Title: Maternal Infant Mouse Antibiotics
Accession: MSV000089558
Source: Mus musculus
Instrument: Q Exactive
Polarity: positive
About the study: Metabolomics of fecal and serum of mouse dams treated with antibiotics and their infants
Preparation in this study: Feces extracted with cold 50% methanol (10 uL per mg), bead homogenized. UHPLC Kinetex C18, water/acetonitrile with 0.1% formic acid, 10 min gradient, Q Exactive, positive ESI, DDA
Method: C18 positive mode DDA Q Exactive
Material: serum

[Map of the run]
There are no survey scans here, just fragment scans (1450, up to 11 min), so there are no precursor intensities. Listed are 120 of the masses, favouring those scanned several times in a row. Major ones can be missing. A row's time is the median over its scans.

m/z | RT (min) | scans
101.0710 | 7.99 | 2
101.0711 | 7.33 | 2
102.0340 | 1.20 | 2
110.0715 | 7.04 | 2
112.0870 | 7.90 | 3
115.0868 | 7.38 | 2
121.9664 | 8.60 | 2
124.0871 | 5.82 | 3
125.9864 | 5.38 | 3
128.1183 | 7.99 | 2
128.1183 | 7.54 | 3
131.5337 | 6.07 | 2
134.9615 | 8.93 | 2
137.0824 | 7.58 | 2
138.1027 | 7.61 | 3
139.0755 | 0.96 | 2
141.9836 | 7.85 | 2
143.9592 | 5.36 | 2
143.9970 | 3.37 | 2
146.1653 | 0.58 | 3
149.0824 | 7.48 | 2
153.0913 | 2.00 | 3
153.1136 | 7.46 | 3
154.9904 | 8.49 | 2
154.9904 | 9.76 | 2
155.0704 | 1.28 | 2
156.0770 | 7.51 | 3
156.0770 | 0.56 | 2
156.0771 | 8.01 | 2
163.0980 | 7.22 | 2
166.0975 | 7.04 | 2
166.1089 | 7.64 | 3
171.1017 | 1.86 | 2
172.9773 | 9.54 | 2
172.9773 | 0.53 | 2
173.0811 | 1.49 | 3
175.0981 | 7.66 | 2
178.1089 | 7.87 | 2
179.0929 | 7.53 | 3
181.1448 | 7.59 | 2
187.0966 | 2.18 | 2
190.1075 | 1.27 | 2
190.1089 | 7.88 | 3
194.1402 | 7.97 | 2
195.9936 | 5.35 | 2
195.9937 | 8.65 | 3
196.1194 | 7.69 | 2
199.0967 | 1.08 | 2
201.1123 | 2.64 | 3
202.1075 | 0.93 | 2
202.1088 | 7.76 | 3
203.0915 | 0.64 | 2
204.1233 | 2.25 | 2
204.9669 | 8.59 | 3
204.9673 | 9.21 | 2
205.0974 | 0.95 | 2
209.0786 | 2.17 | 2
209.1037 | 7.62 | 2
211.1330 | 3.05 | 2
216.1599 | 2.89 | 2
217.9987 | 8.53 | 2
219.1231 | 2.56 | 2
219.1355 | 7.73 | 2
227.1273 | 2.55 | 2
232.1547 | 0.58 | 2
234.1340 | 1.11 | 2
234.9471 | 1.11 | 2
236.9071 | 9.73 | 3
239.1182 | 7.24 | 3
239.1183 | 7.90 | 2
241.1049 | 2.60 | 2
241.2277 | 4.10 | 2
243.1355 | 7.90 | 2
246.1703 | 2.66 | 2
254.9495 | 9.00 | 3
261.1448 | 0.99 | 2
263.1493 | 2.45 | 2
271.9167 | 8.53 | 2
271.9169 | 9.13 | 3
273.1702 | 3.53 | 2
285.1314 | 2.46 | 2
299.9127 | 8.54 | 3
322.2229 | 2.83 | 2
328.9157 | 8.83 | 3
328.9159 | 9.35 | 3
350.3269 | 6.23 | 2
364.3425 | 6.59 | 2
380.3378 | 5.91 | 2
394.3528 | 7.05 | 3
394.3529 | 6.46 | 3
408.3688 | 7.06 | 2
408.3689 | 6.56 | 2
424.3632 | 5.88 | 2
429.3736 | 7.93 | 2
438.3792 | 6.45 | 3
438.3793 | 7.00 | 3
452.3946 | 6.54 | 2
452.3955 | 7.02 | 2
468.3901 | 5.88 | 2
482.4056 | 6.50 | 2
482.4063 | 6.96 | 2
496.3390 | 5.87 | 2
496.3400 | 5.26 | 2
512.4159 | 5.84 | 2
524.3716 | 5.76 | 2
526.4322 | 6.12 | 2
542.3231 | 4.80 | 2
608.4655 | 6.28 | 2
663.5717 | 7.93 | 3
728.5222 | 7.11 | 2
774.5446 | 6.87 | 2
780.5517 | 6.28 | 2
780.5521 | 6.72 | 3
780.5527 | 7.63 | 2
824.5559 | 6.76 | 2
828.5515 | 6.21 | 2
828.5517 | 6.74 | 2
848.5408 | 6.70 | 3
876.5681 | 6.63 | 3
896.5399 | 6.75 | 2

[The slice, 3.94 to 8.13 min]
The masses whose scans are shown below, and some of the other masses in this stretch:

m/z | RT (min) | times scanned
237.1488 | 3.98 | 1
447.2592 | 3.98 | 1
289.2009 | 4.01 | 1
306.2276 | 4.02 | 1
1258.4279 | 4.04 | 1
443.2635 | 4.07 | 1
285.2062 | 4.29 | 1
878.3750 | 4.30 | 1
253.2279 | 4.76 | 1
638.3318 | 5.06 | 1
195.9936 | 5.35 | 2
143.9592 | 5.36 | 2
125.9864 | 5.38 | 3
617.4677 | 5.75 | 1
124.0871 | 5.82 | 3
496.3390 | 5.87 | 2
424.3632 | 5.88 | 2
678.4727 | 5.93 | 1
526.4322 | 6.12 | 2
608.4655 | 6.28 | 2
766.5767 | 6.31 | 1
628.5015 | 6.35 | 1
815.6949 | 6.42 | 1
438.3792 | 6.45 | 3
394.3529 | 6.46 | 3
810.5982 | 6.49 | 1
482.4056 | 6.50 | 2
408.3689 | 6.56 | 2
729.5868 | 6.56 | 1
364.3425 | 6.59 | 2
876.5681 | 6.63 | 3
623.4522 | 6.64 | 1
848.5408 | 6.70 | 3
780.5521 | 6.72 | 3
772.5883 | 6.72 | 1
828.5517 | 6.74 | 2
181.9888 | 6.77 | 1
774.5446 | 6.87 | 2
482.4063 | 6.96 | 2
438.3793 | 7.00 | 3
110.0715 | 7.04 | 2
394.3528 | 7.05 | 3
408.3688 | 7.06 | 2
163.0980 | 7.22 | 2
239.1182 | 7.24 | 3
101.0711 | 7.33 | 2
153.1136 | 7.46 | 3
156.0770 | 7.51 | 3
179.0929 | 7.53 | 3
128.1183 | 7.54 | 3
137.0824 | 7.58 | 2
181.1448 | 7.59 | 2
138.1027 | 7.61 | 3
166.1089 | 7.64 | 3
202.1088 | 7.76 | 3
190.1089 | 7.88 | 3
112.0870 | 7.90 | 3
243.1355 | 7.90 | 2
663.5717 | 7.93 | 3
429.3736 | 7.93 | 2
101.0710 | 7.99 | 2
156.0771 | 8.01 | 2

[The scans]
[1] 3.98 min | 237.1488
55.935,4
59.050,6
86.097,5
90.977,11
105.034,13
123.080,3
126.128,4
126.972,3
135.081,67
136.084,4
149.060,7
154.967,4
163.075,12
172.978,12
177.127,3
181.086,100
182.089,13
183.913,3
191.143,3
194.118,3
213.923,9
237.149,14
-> Ion C14H21O3+, likely [M+H]+ of C14H20O3; structure open. Estimated probability 0.94.
Peak formulas, by exact mass: 59.050: C3H7O+; 105.034: C7H5O+; 135.081: C9H11O+; 149.060: C9H9O2+ (loss of C5H12O); 163.075: C10H11O2+ (loss of C4H10O); 181.086: C10H13O3+ (loss of C4H8); 237.149: precursor

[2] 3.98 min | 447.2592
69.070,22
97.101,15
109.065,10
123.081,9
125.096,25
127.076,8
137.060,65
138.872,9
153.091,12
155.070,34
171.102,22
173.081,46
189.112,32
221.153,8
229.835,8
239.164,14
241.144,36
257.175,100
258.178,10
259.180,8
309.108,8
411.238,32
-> Ion C22H39O9+, likely [M+H]+ of C22H38O9; structure open. Estimated probability 0.91.
Peak formulas, by exact mass: 69.070: C5H9+; 97.101: C7H13+; 109.065: C7H9O+; 123.081: C8H11O+; 125.096: C8H13O+; 127.076: C7H11O2+; 137.060: C8H9O2+; 153.091: C9H13O2+; 155.070: C8H11O3+; 171.102: C9H15O3+; 173.081: C8H13O4+; 189.112: C9H17O4+; 239.164: C14H23O3+; 241.144: C13H21O4+; 257.175: C14H25O4+; 411.238: C22H35O7+ (loss of 2 H2O)

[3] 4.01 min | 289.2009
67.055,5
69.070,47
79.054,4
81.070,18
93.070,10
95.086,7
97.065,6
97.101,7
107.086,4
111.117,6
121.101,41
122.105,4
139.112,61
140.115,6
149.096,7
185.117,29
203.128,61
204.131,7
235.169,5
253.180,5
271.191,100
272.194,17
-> Tentatively neopentyl glycol sebacate, CC(C)(CO)COC(=O)CCCCCCCCC(=O)O (C15H28O5, [M+H]+). Estimated probability 0.51.
Ranked candidates for C15H28O5 [M+H]+: neopentyl glycol sebacate, CC(C)(CO)COC(=O)CCCCCCCCC(=O)O 0.51; 10-(5-hydroxypentoxy)-10-oxodecanoic acid, O=C(O)CCCCCCCCC(=O)OCCCCCO 0.04; 10-(4-hydroxypentoxy)-10-oxodecanoic acid, CC(O)CCCOC(=O)CCCCCCCCC(=O)O 0.04; not listed 0.41
Peak formulas, by exact mass: 67.055: C5H7+; 69.070: C5H9+; 81.070: C6H9+; 93.070: C7H9+; 95.086: C7H11+; 97.065: C6H9O+; 97.101: C7H13+; 107.086: C8H11+; 111.117: C8H15+; 121.101: C9H13+; 139.112: C9H15O+; 149.096: C10H13O+; 185.117: C10H17O3+; 203.128: C10H19O4+ (loss of C5H10O); 235.169: C15H23O2+ (loss of 3 H2O); 253.180: C15H25O3+ (loss of 2 H2O); 271.191: C15H27O4+ (loss of H2O)

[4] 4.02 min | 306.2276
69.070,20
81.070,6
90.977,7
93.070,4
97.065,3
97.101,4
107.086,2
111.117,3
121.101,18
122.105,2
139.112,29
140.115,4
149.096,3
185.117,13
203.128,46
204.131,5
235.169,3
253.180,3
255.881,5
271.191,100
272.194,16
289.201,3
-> Appears at about the same time as scan 3, and the two masses fit one molecule, C15H28O5, as [M+H]+ there and [M+NH4]+ here. So this ion is probably C15H32NO5+.
Ranked candidates for C15H28O5 [M+NH4]+: neopentyl glycol sebacate, CC(C)(CO)COC(=O)CCCCCCCCC(=O)O 0.44; not listed 0.56
Peak formulas, by exact mass: 69.070: C5H9+; 81.070: C6H9+; 93.070: C7H9+; 121.101: C9H13+; 139.112: C9H15O+; 203.128: C10H19O4+; 271.191: C15H27O4+ (loss of H2O + NH3)

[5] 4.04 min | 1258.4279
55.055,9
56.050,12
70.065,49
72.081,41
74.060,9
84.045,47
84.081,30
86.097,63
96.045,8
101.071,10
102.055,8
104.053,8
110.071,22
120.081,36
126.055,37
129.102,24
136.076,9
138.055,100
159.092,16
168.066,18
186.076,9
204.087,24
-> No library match. No formula scored well. Fragments with one fitting formula: 168.066 C8H10NO3+, 159.092 C10H11N2+, 138.055 C7H8NO2+, 136.076 C8H10NO+, 129.102 C6H13N2O+, 126.055 C6H8NO2+, 120.081 C8H10N+, 110.071 C5H8N3+, 102.055 C4H8NO2+, 101.071 C4H9N2O+, 96.045 C5H6NO+, 86.097 C5H12N+, 84.081 C5H10N+, 84.045 C4H6NO+, 74.060 C3H8NO+, 72.081 C4H10N+, 70.065 C4H8N+, 56.050 C3H6N+, 55.055 C4H7+. Commonly read as 159.092 (tryptophan immonium), 120.081 (phenylalanine immonium), 110.071 (histidine immonium), though other structures fit.

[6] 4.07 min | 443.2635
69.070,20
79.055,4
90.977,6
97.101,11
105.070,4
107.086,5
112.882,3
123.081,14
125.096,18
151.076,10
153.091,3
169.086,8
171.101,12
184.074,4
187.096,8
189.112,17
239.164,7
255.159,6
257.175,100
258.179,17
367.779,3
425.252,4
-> Ion formula C23H39O8+; adduct and structure open. Estimated probability 0.98.
Peak formulas, by exact mass: 69.070: C5H9+; 97.101: C7H13+; 105.070: C8H9+; 107.086: C8H11+; 123.081: C8H11O+; 125.096: C8H13O+; 151.076: C9H11O2+; 169.086: C9H13O3+; 171.101: C9H15O3+; 187.096: C9H15O4+; 189.112: C9H17O4+; 239.164: C14H23O3+; 255.159: C14H23O4+; 257.175: C14H25O4+

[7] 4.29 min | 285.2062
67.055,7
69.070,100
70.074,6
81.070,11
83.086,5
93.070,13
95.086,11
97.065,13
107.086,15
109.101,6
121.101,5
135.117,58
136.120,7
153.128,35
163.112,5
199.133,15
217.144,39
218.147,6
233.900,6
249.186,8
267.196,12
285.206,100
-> Ion C16H29O4+, likely [M+H]+ of C16H28O4; structure open. Estimated probability 0.75.
Ranked candidates for C16H28O4 [M+H]+: 3,3-dimethyl-1,5-dioxacyclohexadecane-6,16-dione, CC1(C)COC(=O)CCCCCCCCCC(=O)OC1 0.24; 1,7-dioxacyclooctadecane-8,18-dione, O=C1CCCCCCCCCC(=O)OCCCCCO1 0.22; not listed 0.54
Peak formulas, by exact mass: 67.055: C5H7+; 69.070: C5H9+; 81.070: C6H9+; 83.086: C6H11+; 93.070: C7H9+; 95.086: C7H11+; 97.065: C6H9O+; 107.086: C8H11+; 109.101: C8H13+; 121.101: C9H13+; 135.117: C10H15+; 153.128: C10H17O+; 199.133: C11H19O3+ (loss of C5H10O); 217.144: C11H21O4+ (loss of C5H8); 249.186: C16H25O2+ (loss of 2 H2O); 267.196: C16H27O3+ (loss of H2O); 285.206: precursor

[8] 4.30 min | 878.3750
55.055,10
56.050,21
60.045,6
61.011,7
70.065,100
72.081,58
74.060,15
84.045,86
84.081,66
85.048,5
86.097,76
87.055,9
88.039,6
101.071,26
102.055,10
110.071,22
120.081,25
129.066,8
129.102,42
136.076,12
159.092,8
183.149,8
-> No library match. No formula scored well. Fragments with one fitting formula: 159.092 C10H11N2+, 136.076 C8H10NO+, 129.102 C6H13N2O+, 129.066 C5H9N2O2+, 120.081 C8H10N+, 110.071 C5H8N3+, 102.055 C4H8NO2+, 101.071 C4H9N2O+, 88.039 C3H6NO2+, 87.055 C3H7N2O+, 86.097 C5H12N+, 84.081 C5H10N+, 84.045 C4H6NO+, 74.060 C3H8NO+, 72.081 C4H10N+, 70.065 C4H8N+, 60.045 C2H6NO+, 56.050 C3H6N+. Commonly read as 120.081 (phenylalanine immonium), 110.071 (histidine immonium), 86.097 (leucine or isoleucine immonium), though other structures fit.

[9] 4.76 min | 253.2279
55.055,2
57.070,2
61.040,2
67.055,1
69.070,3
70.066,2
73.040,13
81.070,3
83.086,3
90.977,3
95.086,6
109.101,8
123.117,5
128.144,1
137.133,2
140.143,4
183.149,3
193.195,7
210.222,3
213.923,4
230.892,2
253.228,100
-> Ion formula C15H29N2O+; adduct and structure open. Estimated probability 0.97.
Peak formulas, by exact mass: 55.055: C4H7+; 57.070: C4H9+; 67.055: C5H7+; 69.070: C5H9+; 70.066: C4H8N+; 73.040: C2H5N2O+; 81.070: C6H9+; 83.086: C6H11+; 95.086: C7H11+; 109.101: C8H13+; 123.117: C9H15+; 128.144: C8H18N+; 137.133: C10H17+; 140.143: C9H18N+; 183.149: C10H19N2O+ (loss of C5H10); 193.195: C14H25+ (loss of CH4N2O); 210.222: C14H28N+ (loss of HNCO); 253.228: precursor

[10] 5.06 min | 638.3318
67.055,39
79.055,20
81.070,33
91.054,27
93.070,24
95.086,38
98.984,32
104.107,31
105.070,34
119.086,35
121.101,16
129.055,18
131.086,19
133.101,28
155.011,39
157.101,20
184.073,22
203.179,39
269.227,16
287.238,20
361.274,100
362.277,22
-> Ion formula C29H53NO12P+; adduct and structure open. Estimated probability 0.98. Likely class: Glycerophospholipids.
Peak formulas, by exact mass: 67.055: C5H7+; 79.055: C6H7+; 81.070: C6H9+; 91.054: C7H7+; 93.070: C7H9+; 95.086: C7H11+; 98.984: H4O4P+; 105.070: C8H9+; 119.086: C9H11+; 121.101: C9H13+; 129.055: C6H9O3+; 131.086: C10H11+; 133.101: C10H13+; 155.011: C3H8O5P+; 157.101: C12H13+; 184.073: C5H15NO4P+; 203.179: C15H23+; 269.227: C20H29+; 287.238: C20H31O+; 361.274: C23H37O3+

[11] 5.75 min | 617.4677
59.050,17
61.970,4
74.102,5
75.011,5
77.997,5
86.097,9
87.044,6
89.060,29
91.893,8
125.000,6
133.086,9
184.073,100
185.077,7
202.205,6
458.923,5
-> sphingomyelin; SM 28:2;O2; C33H65N2O6P; [M+H]+.
Peak formulas, by exact mass: 59.050: C3H7O+; 77.997: C4NO+; 86.097: C5H12N+; 87.044: C4H7O2+; 125.000: C2H6O4P+; 184.073: C5H15NO4P+

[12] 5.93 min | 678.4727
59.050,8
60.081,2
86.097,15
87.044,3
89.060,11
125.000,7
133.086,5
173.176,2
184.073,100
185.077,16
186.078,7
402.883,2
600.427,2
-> Ion formula C35H69NO9P+; adduct and structure open. Estimated probability 0.98.
Peak formulas, by exact mass: 59.050: C3H7O+; 86.097: C5H12N+; 125.000: C2H6O4P+; 184.073: C5H15NO4P+

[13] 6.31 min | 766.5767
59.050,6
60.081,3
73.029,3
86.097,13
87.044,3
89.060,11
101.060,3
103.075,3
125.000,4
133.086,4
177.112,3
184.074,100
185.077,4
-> Lipid: PC O-36:5 (C44H80NO7P, [M+H]+).
Peak formulas, by exact mass: 59.050: C3H7O+; 86.097: C5H12N+; 184.074: C5H15NO4P+

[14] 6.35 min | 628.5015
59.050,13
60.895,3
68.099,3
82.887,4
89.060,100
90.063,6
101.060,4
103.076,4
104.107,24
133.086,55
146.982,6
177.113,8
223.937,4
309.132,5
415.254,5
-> Ion formula C32H70NO10+; adduct and structure open. Estimated probability 0.96. Likely class: Organooxygen compounds.
Peak formulas, by exact mass: 59.050: C3H7O+; 89.060: C4H9O2+; 103.076: C5H11O2+; 133.086: C6H13O3+; 177.113: C8H17O4+; 415.254: C18H39O10+

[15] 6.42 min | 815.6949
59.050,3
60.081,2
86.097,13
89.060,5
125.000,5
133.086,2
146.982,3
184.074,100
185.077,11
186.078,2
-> A weak lead: SM 42:2;O2, C47H93N2O6P, [M+H]+. The selected precursor is its M+2 isotope peak. Estimated probability 0.61.

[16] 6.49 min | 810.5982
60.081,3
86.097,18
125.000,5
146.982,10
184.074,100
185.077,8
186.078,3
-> Ion C46H85NO8P+, likely [M+H]+ of C46H84NO8P; structure open. Estimated probability 0.94. Likely class: Glycerophospholipids.
Peak formulas, by exact mass: 86.097: C5H12N+; 125.000: C2H6O4P+; 184.074: C5H15NO4P+

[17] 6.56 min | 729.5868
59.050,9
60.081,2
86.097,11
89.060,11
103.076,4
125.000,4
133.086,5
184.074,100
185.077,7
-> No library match. No formula scored well. Fragments with one fitting formula: 133.086 C6H13O3+, 89.060 C4H9O2+, 86.097 C5H12N+.

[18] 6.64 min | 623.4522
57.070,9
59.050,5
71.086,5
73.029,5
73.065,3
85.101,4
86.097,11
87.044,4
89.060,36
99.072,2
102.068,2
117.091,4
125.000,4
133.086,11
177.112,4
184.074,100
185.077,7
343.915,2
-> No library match. No formula scored well. Fragments with one fitting formula: 133.086 C6H13O3+, 89.060 C4H9O2+, 86.097 C5H12N+, 73.029 C3H5O2+. Commonly read as 89.060 (polyethylene glycol unit), though other structures fit.

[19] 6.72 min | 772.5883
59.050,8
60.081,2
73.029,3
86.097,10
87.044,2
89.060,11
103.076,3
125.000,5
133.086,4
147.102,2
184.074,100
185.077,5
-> Ion formula C43H83NO8P+; adduct and structure open. Estimated probability 1.00. Likely class: Glycerophospholipids.
Peak formulas, by exact mass: 59.050: C3H7O+; 86.097: C5H12N+; 125.000: C2H6O4P+; 184.074: C5H15NO4P+

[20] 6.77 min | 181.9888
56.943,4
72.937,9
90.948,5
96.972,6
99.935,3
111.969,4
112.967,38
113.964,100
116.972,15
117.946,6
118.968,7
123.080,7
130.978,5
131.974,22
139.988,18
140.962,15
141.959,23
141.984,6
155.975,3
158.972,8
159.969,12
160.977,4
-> Likely inorganic or metal-containing ion. Estimated probability 0.80.

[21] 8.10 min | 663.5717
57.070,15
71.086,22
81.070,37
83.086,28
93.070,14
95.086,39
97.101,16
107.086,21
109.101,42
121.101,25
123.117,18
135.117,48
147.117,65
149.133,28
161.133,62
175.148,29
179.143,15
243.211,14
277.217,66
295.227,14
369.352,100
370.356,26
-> [M+H]+ of C45H74O3; a weak lead is CCCc1oc(CCCCCCCCC(=O)OC2CCC3(C)C(=CCC4C3CCC3(C)C(C(C)CCCC(C)C)CCC43)C2)c(C)c1C or something close to it. Estimated probability 0.52. Likely class: Steroids and steroid derivatives.
Peak formulas, by exact mass: 57.070: C4H9+; 71.086: C5H11+; 81.070: C6H9+; 83.086: C6H11+; 93.070: C7H9+; 95.086: C7H11+; 97.101: C7H13+; 107.086: C8H11+; 109.101: C8H13+; 121.101: C9H13+; 123.117: C9H15+; 135.117: C10H15+; 147.117: C11H15+; 149.133: C11H17+; 161.133: C12H17+; 175.148: C13H19+; 179.143: C12H19O+; 243.211: C18H27+; 277.217: C18H29O2+; 295.227: C18H31O3+; 369.352: C27H45+

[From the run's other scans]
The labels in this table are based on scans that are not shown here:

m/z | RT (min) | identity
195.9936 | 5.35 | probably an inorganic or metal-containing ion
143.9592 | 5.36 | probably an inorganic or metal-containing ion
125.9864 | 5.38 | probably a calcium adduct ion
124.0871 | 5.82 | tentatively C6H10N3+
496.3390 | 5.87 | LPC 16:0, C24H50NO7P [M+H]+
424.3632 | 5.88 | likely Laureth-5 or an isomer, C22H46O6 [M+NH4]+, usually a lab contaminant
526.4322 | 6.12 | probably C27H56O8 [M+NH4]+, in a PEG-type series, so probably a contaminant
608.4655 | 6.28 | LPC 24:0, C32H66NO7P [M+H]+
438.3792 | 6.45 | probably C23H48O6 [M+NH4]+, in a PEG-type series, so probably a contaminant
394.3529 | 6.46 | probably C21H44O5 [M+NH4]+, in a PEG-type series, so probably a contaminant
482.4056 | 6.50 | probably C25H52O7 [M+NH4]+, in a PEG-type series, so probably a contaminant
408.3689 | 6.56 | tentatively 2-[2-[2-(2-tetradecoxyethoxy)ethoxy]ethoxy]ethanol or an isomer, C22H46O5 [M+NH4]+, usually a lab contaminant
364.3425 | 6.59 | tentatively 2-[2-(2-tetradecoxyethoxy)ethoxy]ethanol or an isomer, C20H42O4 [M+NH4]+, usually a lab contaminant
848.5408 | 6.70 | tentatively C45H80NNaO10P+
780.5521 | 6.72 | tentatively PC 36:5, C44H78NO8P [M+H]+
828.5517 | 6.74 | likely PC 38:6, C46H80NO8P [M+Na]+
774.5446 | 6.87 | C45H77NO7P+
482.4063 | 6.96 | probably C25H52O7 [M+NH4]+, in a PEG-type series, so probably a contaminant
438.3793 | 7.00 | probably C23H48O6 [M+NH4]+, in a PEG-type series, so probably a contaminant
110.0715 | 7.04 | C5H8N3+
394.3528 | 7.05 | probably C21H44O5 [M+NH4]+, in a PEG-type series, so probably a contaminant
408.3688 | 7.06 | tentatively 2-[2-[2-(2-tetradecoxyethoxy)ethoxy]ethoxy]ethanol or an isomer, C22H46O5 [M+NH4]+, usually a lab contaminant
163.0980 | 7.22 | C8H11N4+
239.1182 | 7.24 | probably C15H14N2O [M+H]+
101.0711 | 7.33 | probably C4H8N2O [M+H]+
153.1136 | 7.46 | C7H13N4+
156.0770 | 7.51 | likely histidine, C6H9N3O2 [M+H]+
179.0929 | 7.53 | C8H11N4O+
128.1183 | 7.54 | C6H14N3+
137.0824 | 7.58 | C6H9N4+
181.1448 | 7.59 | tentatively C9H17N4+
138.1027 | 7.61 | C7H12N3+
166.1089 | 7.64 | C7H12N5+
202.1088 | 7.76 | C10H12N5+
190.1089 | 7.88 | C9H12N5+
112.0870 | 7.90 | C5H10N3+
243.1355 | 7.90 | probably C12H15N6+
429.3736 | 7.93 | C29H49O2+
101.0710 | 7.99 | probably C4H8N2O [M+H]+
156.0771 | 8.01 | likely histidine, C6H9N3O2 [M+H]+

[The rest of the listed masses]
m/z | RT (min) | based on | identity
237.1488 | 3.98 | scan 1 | probably C14H20O3 [M+H]+
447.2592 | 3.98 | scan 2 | probably C22H38O9 [M+H]+
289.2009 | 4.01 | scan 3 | tentatively neopentyl glycol sebacate, C15H28O5 [M+H]+, usually a lab contaminant
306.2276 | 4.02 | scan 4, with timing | probably [M+NH4]+ of the molecule that gives 289.2009 (tentatively neopentyl glycol sebacate), usually a lab contaminant
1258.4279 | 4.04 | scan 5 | unassigned
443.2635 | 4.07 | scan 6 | C23H39O8+
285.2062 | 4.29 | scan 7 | probably C16H28O4 [M+H]+
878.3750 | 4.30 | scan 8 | unassigned
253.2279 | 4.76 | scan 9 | C15H29N2O+
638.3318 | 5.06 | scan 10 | C29H53NO12P+
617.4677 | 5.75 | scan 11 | SM 28:2;O2, C33H65N2O6P [M+H]+
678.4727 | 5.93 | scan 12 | C35H69NO9P+
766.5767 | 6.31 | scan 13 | PC O-36:5, C44H80NO7P [M+H]+
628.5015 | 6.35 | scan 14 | C32H70NO10+, in a PEG-type series, so probably a contaminant
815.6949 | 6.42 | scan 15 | perhaps an isotope peak of C47H94N2O6P+
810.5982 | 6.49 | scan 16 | probably C46H84NO8P [M+H]+
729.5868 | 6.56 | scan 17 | unassigned
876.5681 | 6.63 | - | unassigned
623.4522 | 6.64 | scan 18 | unassigned
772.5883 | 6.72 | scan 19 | C43H83NO8P+
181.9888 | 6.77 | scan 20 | probably an inorganic or metal-containing ion
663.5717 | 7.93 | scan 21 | tentatively CCCc1oc(CCCCCCCCC(=O)OC2CCC3(C)C(=CCC4C3CCC3(C)C(C(C)CCCC(C)C)CCC43)C2)c(C)c1C or an isomer, C45H74O3 [M+H]+

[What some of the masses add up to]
- At 4.01 min, 2 masses probably come from one molecule, tentatively neopentyl glycol sebacate (C15H28O5), usually a lab contaminant: 289.2009 [M+H]+ and 306.2276 [M+NH4]+.